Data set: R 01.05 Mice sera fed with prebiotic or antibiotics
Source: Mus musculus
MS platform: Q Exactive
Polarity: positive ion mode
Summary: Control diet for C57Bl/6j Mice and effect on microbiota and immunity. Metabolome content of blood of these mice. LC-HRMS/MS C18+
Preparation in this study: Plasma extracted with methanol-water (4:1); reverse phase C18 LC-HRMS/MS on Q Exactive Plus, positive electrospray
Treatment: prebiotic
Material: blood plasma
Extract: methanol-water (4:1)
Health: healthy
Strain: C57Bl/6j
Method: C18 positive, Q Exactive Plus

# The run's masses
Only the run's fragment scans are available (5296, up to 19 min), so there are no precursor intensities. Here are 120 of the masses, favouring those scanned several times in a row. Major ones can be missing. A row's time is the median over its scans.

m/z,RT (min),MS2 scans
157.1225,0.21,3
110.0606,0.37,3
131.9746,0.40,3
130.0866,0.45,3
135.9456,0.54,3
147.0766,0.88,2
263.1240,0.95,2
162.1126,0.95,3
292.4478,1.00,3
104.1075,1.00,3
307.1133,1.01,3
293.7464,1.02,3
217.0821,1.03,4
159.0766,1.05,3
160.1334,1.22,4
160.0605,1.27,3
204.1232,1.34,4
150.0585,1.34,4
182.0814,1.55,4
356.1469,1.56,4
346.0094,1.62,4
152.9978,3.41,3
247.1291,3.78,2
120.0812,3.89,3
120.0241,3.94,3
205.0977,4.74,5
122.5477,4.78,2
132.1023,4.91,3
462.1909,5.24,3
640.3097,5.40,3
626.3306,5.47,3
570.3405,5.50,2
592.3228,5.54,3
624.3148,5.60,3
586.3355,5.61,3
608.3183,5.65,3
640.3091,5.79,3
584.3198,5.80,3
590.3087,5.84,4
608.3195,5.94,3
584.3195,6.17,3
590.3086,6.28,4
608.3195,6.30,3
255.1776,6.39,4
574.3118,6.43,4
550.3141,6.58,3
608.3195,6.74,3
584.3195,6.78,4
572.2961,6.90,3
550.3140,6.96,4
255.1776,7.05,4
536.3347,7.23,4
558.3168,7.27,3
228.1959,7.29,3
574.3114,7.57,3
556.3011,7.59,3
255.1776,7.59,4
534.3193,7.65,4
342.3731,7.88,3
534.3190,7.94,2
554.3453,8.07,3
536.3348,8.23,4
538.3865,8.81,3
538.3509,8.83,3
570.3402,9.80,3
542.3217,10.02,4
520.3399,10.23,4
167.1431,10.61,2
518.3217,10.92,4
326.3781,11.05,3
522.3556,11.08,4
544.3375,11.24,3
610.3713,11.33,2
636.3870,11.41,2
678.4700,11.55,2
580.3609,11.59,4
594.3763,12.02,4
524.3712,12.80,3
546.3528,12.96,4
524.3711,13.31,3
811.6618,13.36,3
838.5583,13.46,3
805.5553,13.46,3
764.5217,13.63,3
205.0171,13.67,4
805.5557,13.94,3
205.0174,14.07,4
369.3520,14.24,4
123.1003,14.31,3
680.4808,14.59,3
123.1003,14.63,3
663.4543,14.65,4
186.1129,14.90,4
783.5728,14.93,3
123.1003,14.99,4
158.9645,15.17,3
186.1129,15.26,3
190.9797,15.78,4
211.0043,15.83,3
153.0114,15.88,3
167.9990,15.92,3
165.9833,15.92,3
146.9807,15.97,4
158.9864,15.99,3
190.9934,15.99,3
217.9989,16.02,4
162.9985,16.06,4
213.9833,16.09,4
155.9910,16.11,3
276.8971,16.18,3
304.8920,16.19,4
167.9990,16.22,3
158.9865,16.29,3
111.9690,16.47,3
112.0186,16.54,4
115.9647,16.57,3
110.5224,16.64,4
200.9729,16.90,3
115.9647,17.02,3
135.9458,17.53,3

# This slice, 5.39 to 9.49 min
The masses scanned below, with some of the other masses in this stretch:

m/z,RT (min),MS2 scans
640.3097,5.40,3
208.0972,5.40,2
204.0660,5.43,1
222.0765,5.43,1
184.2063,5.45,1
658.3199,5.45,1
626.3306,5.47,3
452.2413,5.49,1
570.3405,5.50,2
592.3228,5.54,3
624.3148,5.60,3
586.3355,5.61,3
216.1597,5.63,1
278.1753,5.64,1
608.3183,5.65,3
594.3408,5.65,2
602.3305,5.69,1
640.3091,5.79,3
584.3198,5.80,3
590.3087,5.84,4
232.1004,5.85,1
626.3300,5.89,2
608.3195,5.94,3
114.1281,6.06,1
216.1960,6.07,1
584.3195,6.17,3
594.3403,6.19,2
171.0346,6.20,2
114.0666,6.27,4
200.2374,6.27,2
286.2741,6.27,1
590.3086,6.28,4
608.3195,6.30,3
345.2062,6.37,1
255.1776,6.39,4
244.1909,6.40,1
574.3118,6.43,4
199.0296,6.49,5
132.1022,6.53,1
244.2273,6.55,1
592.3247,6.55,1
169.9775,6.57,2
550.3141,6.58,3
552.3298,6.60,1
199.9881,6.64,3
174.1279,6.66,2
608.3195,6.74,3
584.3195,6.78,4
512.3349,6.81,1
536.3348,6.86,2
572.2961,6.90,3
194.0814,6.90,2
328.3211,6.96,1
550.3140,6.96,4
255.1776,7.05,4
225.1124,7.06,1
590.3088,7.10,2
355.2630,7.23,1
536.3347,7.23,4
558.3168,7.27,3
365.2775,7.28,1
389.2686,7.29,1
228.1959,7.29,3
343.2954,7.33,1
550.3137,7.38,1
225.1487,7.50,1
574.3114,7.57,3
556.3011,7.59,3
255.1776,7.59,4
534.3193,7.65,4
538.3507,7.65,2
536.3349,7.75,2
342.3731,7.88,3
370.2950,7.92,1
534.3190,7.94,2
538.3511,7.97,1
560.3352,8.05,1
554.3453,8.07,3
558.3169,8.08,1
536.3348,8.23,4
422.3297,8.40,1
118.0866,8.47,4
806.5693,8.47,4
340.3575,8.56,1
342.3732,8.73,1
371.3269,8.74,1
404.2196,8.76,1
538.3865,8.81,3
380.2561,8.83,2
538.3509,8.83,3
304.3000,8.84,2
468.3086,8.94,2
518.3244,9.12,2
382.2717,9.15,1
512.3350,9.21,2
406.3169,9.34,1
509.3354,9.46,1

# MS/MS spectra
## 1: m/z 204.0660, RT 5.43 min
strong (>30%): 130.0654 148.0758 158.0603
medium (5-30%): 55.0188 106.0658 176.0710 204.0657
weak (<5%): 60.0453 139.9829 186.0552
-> Composition C11H10NO3+; not identified further.
Assigned peaks: m/z 55.0188 C3H3O+; m/z 106.0658 C7H8N+; m/z 130.0654 C9H8N+; m/z 148.0758 C9H10NO+; m/z 158.0603 C10H8NO+; m/z 176.0710 C10H10NO2+; m/z 186.0552 C11H8NO2+; m/z 204.0657 C11H10NO3+ precursor

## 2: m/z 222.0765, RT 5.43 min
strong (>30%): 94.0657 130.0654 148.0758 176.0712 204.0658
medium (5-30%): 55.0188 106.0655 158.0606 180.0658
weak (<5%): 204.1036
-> Ion C11H12NO4+, likely [M+H]+ of C11H11NO4; structure open.
Assigned peaks: m/z 55.0188 C3H3O+; m/z 94.0657 C6H8N+; m/z 106.0655 C7H8N+; m/z 130.0654 C9H8N+; m/z 148.0758 C9H10NO+; m/z 158.0606 C10H8NO+; m/z 176.0712 C10H10NO2+; m/z 180.0658 C9H10NO3+; m/z 204.0658 C11H10NO3+

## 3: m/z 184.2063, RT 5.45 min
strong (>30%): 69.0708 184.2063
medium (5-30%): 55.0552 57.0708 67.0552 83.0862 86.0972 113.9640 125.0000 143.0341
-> Ion C12H26N+, likely [M+H]+ of C12H25N; structure open.
Assigned peaks: m/z 55.0552 C4H7+; m/z 57.0708 C4H9+; m/z 67.0552 C5H7+; m/z 69.0708 C5H9+; m/z 83.0862 C6H11+; m/z 86.0972 C5H12N+; m/z 184.2063 C12H26N+ precursor

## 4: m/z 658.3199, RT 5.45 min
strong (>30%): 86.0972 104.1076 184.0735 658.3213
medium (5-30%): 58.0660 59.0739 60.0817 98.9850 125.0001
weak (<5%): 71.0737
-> Small ions: 104.1076 C5H14NO+, 86.0972 C5H12N+, 60.0817 C3H10N+, 58.0660 C3H8N+. Formula candidates: C28H53NO14P+, score 0.22; C33H49NNaO11+, score 0.20.

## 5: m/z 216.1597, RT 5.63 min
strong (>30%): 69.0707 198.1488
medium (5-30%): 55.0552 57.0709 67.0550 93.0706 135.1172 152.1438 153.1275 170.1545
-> Ion C11H22NO3+, likely [M+H]+ of C11H21NO3; structure open.
Ranked candidates for C11H21NO3 [M+H]+: 11-amino-11-oxoundecanoic acid, NC(=O)CCCCCCCCCC(=O)O (in silico), p=0.12; other, p=0.88
Assigned peaks: m/z 55.0552 C4H7+; m/z 57.0709 C4H9+; m/z 67.0550 C5H7+; m/z 69.0707 C5H9+; m/z 93.0706 C7H9+; m/z 135.1172 C10H15+; m/z 152.1438 C10H18N+; m/z 153.1275 C10H17O+; m/z 170.1545 C10H20NO+

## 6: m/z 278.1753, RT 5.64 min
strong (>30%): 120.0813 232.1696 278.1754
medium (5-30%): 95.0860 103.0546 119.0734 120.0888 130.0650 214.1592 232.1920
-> Ion C16H24NO3+, likely [M+H]+ of C16H23NO3; structure open.

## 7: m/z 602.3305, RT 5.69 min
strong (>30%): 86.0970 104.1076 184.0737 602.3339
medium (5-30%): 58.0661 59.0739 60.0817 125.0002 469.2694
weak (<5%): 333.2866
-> Small ions: 104.1076 C5H14NO+, 86.0970 C5H12N+, 60.0817 C3H10N+, 58.0661 C3H8N+. Formula candidates: C31H49NNaO9+, score 0.47.

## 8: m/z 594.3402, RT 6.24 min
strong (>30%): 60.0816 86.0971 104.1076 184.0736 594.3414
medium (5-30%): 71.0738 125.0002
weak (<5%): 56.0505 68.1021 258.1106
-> Formula candidates: C28H53NO10P+, score 0.63; C33H49NNaO7+, score 0.33. The first would be C28H52NO10P as [M+H]+. Under C28H53NO10P+: assigned ions: 258.1106 C8H21NO6P+, 184.0736 C5H15NO4P+, 125.0002 C2H6O4P+, 104.1076 C5H14NO+, 86.0971 C5H12N+, 60.0816 C3H10N+, 56.0505 C3H6N+.

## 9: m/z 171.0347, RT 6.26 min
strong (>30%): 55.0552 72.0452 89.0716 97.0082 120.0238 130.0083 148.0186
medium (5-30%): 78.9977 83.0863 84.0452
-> Small ions: 84.0452 C4H6NO+, 55.0552 C4H7+.

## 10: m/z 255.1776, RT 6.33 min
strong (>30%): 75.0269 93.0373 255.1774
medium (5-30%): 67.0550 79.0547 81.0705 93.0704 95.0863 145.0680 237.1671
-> Neutral losses: H2O to 237.1671. Formula candidates: C15H27OS+, score 0.66. Under C15H27OS+: fragments: 145.0680 C7H13OS+, 95.0863 C7H11+, 93.0704 C7H9+, 93.0373 C3H9OS+, 81.0705 C6H9+, 79.0547 C6H7+, 75.0269 C3H7S+, 67.0550 C5H7+.

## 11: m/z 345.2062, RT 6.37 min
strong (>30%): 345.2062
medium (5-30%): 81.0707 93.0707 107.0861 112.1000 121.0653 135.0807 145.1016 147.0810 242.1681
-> Ion C21H29O4+, likely [M+H]+ of C21H28O4; structure open. Class: Steroids and steroid derivatives.
Ranked candidates: Formebolone, CC12C=C(C=O)C(=O)C=C1CCC1C2C(O)CC2(C)C1CCC2(C)O as [M+H]+, p=0.12; CC12C=CC(=O)C=C1CCC1C2CCC2(C)C1CCC2(O)C(=O)CO as [M+H]+, p=0.10; Hydrocortisone, CC12CCC(=O)C=C1CCC1C2C(O)CC2(C)C1CCC2(O)C(=O)CO as [M+H-H2O]+, p=0.09; CC12C=CC(=O)C=C1CCC1C2C(O)CC2(C)C(C(O)C=O)CCC12 as [M+H]+, p=0.05; CC(O)C1(O)C(=O)CC2C3CCC4=CC(=O)C=CC4(C)C3CCC21C as [M+H]+, p=0.05; other, p=0.59
Assigned peaks: m/z 81.0707 C6H9+; m/z 93.0707 C7H9+; m/z 107.0861 C8H11+; m/z 121.0653 C8H9O+; m/z 135.0807 C9H11O+; m/z 145.1016 C11H13+; m/z 147.0810 C10H11O+; m/z 242.1681 C17H22O+•; m/z 345.2062 C21H29O4+ precursor

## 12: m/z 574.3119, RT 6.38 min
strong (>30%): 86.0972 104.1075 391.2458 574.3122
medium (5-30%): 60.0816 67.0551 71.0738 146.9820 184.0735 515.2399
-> Tentatively the lipid LPC 18:2;O2 (C26H50NO9P, [M+Na]+).
Assigned peaks: m/z 60.0816 C3H10N+; m/z 67.0551 C5H7+; m/z 86.0972 C5H12N+; m/z 104.1075 C5H14NO+; m/z 146.9820 C2H5NaO4P+; m/z 391.2458 C21H36NaO5+; m/z 515.2399 C23H41NaO9P+; m/z 574.3122 C26H50NNaO9P+ precursor

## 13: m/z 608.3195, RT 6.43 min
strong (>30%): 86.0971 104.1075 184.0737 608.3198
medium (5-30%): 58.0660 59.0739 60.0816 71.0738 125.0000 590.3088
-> Ion formula probably C28H51NO11P+. This ion alone may not settle the call.
Assigned peaks: m/z 58.0660 C3H8N+; m/z 60.0816 C3H10N+; m/z 86.0971 C5H12N+; m/z 104.1075 C5H14NO+; m/z 125.0000 C2H6O4P+; m/z 184.0737 C5H15NO4P+; m/z 608.3198 C28H51NO11P+ precursor

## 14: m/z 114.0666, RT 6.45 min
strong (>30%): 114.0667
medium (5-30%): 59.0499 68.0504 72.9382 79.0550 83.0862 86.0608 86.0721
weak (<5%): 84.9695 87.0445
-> Composition C4H8N3O+; not identified further.

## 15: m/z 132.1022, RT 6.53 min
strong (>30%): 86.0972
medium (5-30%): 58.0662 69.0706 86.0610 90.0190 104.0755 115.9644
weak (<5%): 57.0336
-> Tentatively Isoleucine, CCC(C)C(N)C(=O)O or a related isomer (C6H13NO2, [M+H]+).
Assigned peaks: m/z 57.0336 C3H5O+; m/z 58.0662 C3H8N+; m/z 69.0706 C5H9+; m/z 86.0610 C4H8NO+; m/z 86.0972 C5H12N+

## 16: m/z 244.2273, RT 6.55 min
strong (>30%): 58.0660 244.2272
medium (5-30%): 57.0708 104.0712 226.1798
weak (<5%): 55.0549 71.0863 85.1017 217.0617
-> Ion C14H30NO2+, likely [M+H]+ of C14H29NO2; structure open. Class: Carboxylic acids and derivatives.
Ranked candidates for C14H29NO2 [M+H]+: carboxymethyl-decyl-dimethylazanium, CCCCCCCCCC[N+](C)(C)CC(=O)[O-], p=0.17; CCCCCCCCC(C)NC(CC)C(=O)O (in silico), p=0.03; other, p=0.80
Assigned peaks: m/z 55.0549 C4H7+; m/z 57.0708 C4H9+; m/z 58.0660 C3H8N+; m/z 71.0863 C5H11+; m/z 85.1017 C6H13+; m/z 104.0712 C4H10NO2+; m/z 244.2272 C14H30NO2+ precursor

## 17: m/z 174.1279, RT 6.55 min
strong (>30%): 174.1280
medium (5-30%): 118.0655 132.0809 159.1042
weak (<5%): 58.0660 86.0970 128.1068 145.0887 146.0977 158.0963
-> Likely 2,2,4-Trimethyl-1,2-dihydroquinoline, CC1=CC(C)(C)Nc2ccccc21 (C12H15N, [M+H]+).
Ranked candidates for C12H15N [M+H]+: 2,2,4-Trimethyl-1,2-dihydroquinoline, CC1=CC(C)(C)Nc2ccccc21, p=0.79; other, p=0.21
Assigned peaks: m/z 58.0660 C3H8N+; m/z 86.0970 C5H12N+; m/z 118.0655 C8H8N+; m/z 132.0809 C9H10N+; m/z 145.0887 C10H11N+•; m/z 146.0977 C10H12N+; m/z 158.0963 C11H12N+; m/z 159.1042 C11H13N+•; m/z 174.1280 C12H16N+ precursor

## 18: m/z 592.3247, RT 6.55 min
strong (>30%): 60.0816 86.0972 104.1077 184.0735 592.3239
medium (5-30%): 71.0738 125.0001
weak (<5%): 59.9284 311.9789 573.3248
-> Formula candidates: C28H51NO10P+, score 0.60; C33H47NNaO7+, score 0.40. The first would be C28H50NO10P as [M+H]+. Under C28H51NO10P+: fragments: 184.0735 C5H15NO4P+, 125.0001 C2H6O4P+, 104.1077 C5H14NO+, 86.0972 C5H12N+, 60.0816 C3H10N+.

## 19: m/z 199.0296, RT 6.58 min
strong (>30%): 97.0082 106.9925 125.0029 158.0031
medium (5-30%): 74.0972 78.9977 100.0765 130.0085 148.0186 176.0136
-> No annotation.

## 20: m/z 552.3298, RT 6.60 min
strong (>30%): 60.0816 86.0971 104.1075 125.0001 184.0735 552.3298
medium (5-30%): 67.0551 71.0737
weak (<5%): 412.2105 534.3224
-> Tentatively the lipid LPC 18:2;O2 (C26H50NO9P, [M+H]+).
Assigned peaks: m/z 60.0816 C3H10N+; m/z 67.0551 C5H7+; m/z 86.0971 C5H12N+; m/z 104.1075 C5H14NO+; m/z 125.0001 C2H6O4P+; m/z 184.0735 C5H15NO4P+; m/z 552.3298 C26H51NO9P+ precursor

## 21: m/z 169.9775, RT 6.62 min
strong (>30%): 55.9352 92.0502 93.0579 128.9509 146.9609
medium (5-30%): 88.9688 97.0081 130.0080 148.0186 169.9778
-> Reads as inorganic or metal-containing ion.

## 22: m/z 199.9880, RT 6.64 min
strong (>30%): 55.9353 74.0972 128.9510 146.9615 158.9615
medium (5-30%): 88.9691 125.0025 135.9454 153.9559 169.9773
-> Reads as inorganic or metal-containing ion.

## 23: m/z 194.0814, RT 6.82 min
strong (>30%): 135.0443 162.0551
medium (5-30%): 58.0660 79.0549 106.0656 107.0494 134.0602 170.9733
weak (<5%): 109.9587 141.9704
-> Ion C10H12NO3+, likely [M+H]+ of C10H11NO3; structure open.
Assigned peaks: m/z 58.0660 C3H8N+; m/z 79.0549 C6H7+; m/z 106.0656 C7H8N+; m/z 107.0494 C7H7O+; m/z 134.0602 C8H8NO+; m/z 135.0443 C8H7O2+; m/z 162.0551 C9H8NO2+

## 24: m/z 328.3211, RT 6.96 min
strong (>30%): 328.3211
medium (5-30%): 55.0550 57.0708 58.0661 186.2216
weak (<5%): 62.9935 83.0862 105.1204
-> Composition C20H42NO2+; not identified further.
Ranked candidates: N,N-Dimethylsphingosine, CCCCCCCCCCCCCC=CC(O)C(CO)N(C)C as [M+H]+, p=0.16; oleyl acetate, CCCCCCCCC=CCCCCCCCCOC(C)=O as [M+NH4]+, p=0.06; other, p=0.78
Assigned peaks: m/z 55.0550 C4H7+; m/z 57.0708 C4H9+; m/z 58.0661 C3H8N+; m/z 83.0862 C6H11+; m/z 186.2216 C12H28N+; m/z 328.3211 C20H42NO2+ precursor

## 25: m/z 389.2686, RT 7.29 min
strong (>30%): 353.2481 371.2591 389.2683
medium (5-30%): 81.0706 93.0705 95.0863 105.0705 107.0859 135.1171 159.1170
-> Composition C24H37O4+; not identified further.
Assigned peaks: m/z 81.0706 C6H9+; m/z 93.0705 C7H9+; m/z 95.0863 C7H11+; m/z 105.0705 C8H9+; m/z 107.0859 C8H11+; m/z 135.1171 C10H15+; m/z 159.1170 C12H15+; m/z 353.2481 C24H33O2+; m/z 371.2591 C24H35O3+; m/z 389.2683 C24H37O4+ precursor

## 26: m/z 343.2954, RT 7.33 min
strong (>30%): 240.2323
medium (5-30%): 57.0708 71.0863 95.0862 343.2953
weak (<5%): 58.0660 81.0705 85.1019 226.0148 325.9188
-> [M]+ of Lauramidopropyl betaine (C19H39N2O3); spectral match. OC(=O)C[N+](C)(C)CCCNC(=O)CCCCCCCCCCC Branching and double-bond position are not determined by this spectrum.
Assigned peaks: m/z 57.0708 C4H9+; m/z 71.0863 C5H11+; m/z 85.1019 C6H13+; m/z 95.0862 C7H11+; m/z 240.2323 C15H30NO+; m/z 343.2953 C19H39N2O3+ precursor

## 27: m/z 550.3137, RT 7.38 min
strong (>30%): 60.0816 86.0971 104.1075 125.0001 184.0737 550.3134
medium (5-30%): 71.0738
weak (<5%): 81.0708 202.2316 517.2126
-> Formula candidates: C26H49NO9P+, score 0.72; C31H45NNaO6+, score 0.09. The first would be C26H48NO9P as [M+H]+. Under C26H49NO9P+: fragment formulas: 184.0737 C5H15NO4P+, 125.0001 C2H6O4P+, 104.1075 C5H14NO+, 86.0971 C5H12N+, 81.0708 C6H9+, 60.0816 C3H10N+.

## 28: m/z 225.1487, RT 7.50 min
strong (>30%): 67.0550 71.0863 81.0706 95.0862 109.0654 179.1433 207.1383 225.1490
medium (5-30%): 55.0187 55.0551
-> Composition C13H21O3+; not identified further.
Assigned peaks: m/z 55.0187 C3H3O+; m/z 55.0551 C4H7+; m/z 67.0550 C5H7+; m/z 71.0863 C5H11+; m/z 81.0706 C6H9+; m/z 95.0862 C7H11+; m/z 109.0654 C7H9O+; m/z 179.1433 C12H19O+; m/z 207.1383 C13H19O2+; m/z 225.1490 C13H21O3+ precursor

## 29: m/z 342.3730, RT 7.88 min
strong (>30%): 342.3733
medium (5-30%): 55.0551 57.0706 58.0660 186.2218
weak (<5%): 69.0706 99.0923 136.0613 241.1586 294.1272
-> Composition C22H48NO+; not identified further.
Ranked candidates for C22H48NO [M]+: decyl-(2-hydroxydecyl)-dimethylazanium, CCCCCCCCCC[N+](C)(C)CC(O)CCCCCCCC, p=0.16; CCCCCCCCCC[N+](C)(C)CCCCCCCCCCO (in silico), p=0.14; other, p=0.70
Assigned peaks: m/z 55.0551 C4H7+; m/z 57.0706 C4H9+; m/z 58.0660 C3H8N+; m/z 69.0706 C5H9+; m/z 186.2218 C12H28N+; m/z 342.3733 C22H48NO+ precursor

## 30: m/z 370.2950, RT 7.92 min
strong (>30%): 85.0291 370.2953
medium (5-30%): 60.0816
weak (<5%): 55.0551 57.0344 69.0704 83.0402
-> Composition C21H40NO4+; not identified further.
Assigned peaks: m/z 60.0816 C3H10N+; m/z 85.0291 C4H5O2+; m/z 370.2953 C21H40NO4+ precursor

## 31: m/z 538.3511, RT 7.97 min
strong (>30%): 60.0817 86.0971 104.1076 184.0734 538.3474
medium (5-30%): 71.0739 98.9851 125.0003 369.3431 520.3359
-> Formula candidates: C26H53NO8P+, score 0.67. The first would be C26H52NO8P as [M+H]+. Under C26H53NO8P+: peaks explained: 184.0734 C5H15NO4P+, 125.0003 C2H6O4P+, 104.1076 C5H14NO+, 98.9851 H4O4P+, 86.0971 C5H12N+, 60.0817 C3H10N+.

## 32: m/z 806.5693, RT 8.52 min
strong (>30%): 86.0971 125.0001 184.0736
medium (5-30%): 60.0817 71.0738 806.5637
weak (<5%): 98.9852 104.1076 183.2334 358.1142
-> phosphatidylcholine; PC 38:6; C46H80NO8P; [M+H]+.
Assigned peaks: m/z 60.0817 C3H10N+; m/z 86.0971 C5H12N+; m/z 98.9852 H4O4P+; m/z 125.0001 C2H6O4P+; m/z 184.0736 C5H15NO4P+

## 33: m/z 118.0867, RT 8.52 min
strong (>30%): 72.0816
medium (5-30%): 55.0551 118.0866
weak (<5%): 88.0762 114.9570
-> Composition C5H12NO2+; not identified further.
Assigned peaks: m/z 55.0551 C4H7+; m/z 72.0816 C4H10N+; m/z 118.0866 C5H12NO2+ precursor

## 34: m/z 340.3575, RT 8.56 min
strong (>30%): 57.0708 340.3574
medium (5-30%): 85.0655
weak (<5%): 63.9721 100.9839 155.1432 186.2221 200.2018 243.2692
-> Ion C22H46NO+, likely [M]+ of C22H46NO; structure open.
Assigned peaks: m/z 57.0708 C4H9+; m/z 85.0655 C5H9O+; m/z 155.1432 C10H19O+; m/z 186.2221 C12H28N+; m/z 200.2018 C12H26NO+; m/z 243.2692 C16H35O+; m/z 340.3574 C22H46NO+ precursor

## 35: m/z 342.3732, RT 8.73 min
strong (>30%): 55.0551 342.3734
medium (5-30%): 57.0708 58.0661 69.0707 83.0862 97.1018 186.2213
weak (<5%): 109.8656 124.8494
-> Composition C22H48NO+; not identified further.
Assigned peaks: m/z 55.0551 C4H7+; m/z 57.0708 C4H9+; m/z 58.0661 C3H8N+; m/z 69.0707 C5H9+; m/z 83.0862 C6H11+; m/z 97.1018 C7H13+; m/z 342.3734 C22H48NO+ precursor

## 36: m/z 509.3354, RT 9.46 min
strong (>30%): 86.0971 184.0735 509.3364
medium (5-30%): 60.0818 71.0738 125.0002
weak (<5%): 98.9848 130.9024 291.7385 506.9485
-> Composition C24H50N2O7P+; not identified further.
Ranked candidates for C24H49N2O7P [M+H]+: CCCCCCCCCCCCCCCC(=O)NC(COP(=O)([O-])OCC[N+](C)(C)C)C(=O)O, p=0.14; other, p=0.86
Assigned peaks: m/z 60.0818 C3H10N+; m/z 86.0971 C5H12N+; m/z 98.9848 H4O4P+; m/z 125.0002 C2H6O4P+; m/z 184.0735 C5H15NO4P+; m/z 509.3364 C24H50N2O7P+ precursor

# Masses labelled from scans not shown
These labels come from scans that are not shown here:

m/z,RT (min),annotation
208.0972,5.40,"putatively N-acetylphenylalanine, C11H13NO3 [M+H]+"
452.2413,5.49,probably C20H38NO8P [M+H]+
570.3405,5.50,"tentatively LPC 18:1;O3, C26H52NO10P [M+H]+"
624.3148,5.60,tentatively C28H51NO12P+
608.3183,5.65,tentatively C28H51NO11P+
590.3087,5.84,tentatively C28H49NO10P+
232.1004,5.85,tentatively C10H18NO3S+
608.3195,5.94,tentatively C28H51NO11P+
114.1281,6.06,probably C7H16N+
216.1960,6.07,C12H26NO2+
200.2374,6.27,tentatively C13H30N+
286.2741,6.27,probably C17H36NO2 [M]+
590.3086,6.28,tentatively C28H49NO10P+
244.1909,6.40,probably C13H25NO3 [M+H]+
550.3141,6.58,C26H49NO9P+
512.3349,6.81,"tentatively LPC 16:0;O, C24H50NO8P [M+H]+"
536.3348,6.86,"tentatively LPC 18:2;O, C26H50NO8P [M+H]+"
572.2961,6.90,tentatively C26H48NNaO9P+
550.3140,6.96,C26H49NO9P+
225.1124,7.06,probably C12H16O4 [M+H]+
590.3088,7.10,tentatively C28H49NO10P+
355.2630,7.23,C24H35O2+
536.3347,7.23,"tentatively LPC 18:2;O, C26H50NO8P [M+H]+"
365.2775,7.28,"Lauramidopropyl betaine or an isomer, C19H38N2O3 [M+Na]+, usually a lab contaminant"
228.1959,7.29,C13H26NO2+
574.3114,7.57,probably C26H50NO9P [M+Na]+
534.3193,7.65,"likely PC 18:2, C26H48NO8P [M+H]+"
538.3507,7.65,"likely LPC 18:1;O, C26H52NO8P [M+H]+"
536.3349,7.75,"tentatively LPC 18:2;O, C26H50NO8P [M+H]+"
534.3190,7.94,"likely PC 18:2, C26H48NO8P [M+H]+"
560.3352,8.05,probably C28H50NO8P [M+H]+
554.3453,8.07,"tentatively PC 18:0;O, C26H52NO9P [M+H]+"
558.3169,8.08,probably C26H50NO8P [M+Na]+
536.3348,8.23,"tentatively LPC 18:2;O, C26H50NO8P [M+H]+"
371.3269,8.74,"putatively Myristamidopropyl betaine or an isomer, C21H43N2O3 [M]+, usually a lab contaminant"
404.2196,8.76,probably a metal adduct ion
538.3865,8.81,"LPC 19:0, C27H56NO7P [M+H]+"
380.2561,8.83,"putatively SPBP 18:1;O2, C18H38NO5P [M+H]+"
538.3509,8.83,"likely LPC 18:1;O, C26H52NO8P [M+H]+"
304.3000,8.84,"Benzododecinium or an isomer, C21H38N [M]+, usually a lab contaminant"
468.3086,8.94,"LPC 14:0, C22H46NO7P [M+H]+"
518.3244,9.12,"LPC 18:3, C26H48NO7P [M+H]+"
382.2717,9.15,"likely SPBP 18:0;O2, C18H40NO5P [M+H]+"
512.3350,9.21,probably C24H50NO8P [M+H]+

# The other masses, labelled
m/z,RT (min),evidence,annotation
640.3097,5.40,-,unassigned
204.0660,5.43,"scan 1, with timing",probably [M+H-H2O]+ of the molecule that gives 222.0765 (C11H11NO4)
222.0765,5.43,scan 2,probably C11H11NO4 [M+H]+
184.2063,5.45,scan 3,probably C12H25N [M+H]+
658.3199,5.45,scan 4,unassigned
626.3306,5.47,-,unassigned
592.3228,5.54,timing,probably [M+Na]+ of the molecule that gives 570.3405 (tentatively LPC 18:1;O3)
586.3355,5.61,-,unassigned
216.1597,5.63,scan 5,probably C11H21NO3 [M+H]+
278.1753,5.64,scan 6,probably C16H23NO3 [M+H]+
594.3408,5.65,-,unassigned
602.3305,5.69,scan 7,unassigned
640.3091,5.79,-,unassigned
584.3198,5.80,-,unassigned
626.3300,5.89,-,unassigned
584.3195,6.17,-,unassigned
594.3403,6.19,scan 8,unassigned
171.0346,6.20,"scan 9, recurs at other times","unassigned (perhaps background, or a peak's tail)"
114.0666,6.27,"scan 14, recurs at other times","probably C4H8N3O+ (perhaps background, or a peak's tail)"
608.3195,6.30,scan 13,tentatively C28H51NO11P+
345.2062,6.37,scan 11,probably C21H28O4 [M+H]+
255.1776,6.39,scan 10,unassigned
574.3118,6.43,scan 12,"tentatively LPC 18:2;O2, C26H50NO9P [M+Na]+"
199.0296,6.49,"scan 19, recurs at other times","unassigned (perhaps background, or a peak's tail)"
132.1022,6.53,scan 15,"tentatively Isoleucine or an isomer, C6H13NO2 [M+H]+"
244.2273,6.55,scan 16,probably C14H29NO2 [M+H]+
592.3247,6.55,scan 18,unassigned
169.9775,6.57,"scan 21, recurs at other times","probably an inorganic or metal-containing ion (perhaps background, or a peak's tail)"
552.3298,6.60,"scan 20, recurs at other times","tentatively LPC 18:2;O2, C26H50NO9P [M+H]+ (perhaps background, or a peak's tail)"
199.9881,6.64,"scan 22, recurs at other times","probably an inorganic or metal-containing ion (perhaps background, or a peak's tail)"
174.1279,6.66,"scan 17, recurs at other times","likely 2,2,4-Trimethyl-1,2-dihydroquinoline, C12H15N [M+H]+, usually a lab contaminant (perhaps background, or a peak's tail)"
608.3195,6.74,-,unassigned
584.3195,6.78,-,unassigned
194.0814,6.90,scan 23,probably C10H11NO3 [M+H]+
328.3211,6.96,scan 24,C20H42NO2+
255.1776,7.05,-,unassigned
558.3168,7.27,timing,probably [M+Na]+ of the molecule that gives 536.3347 (tentatively LPC 18:2;O)
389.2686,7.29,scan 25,C24H37O4+
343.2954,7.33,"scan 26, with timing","putatively Lauramidopropyl betaine or an isomer, C19H39N2O3 [M]+, usually a lab contaminant, though it may just be [M+H]+ of the molecule that gives 365.2775 (Lauramidopropyl betaine or an isomer), usually a lab contaminant"
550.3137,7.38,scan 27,unassigned
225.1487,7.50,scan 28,C13H21O3+
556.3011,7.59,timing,probably [M+Na]+ of the molecule that gives 534.3193 (likely PC 18:2)
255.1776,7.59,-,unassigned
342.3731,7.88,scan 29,C22H48NO+
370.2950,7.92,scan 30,C21H40NO4+
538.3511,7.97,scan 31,unassigned
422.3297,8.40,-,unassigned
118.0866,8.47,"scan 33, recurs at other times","C5H12NO2+ (perhaps background, or a peak's tail)"
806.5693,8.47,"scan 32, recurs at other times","PC 38:6, C46H80NO8P [M+H]+ (perhaps background, or a peak's tail)"
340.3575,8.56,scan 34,probably C22H46NO [M]+
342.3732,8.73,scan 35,C22H48NO+
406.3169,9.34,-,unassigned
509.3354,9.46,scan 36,C24H50N2O7P+

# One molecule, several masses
- At 5.43 min, 2 masses probably come from one molecule, C11H11NO4: 222.0765 [M+H]+ and 204.0660 [M+H-H2O]+.
- At 5.50 min, 2 masses probably come from one molecule, tentatively LPC 18:1;O3 (C26H52NO10P): 570.3405 [M+H]+ and 592.3228 [M+Na]+.
- At 7.23 min, 2 masses probably come from one molecule, tentatively LPC 18:2;O (C26H50NO8P): 536.3347 [M+H]+ and 558.3168 [M+Na]+.
- At 7.65 min, 2 masses probably come from one molecule, likely PC 18:2 (C26H48NO8P): 534.3193 [M+H]+ and 556.3011 [M+Na]+.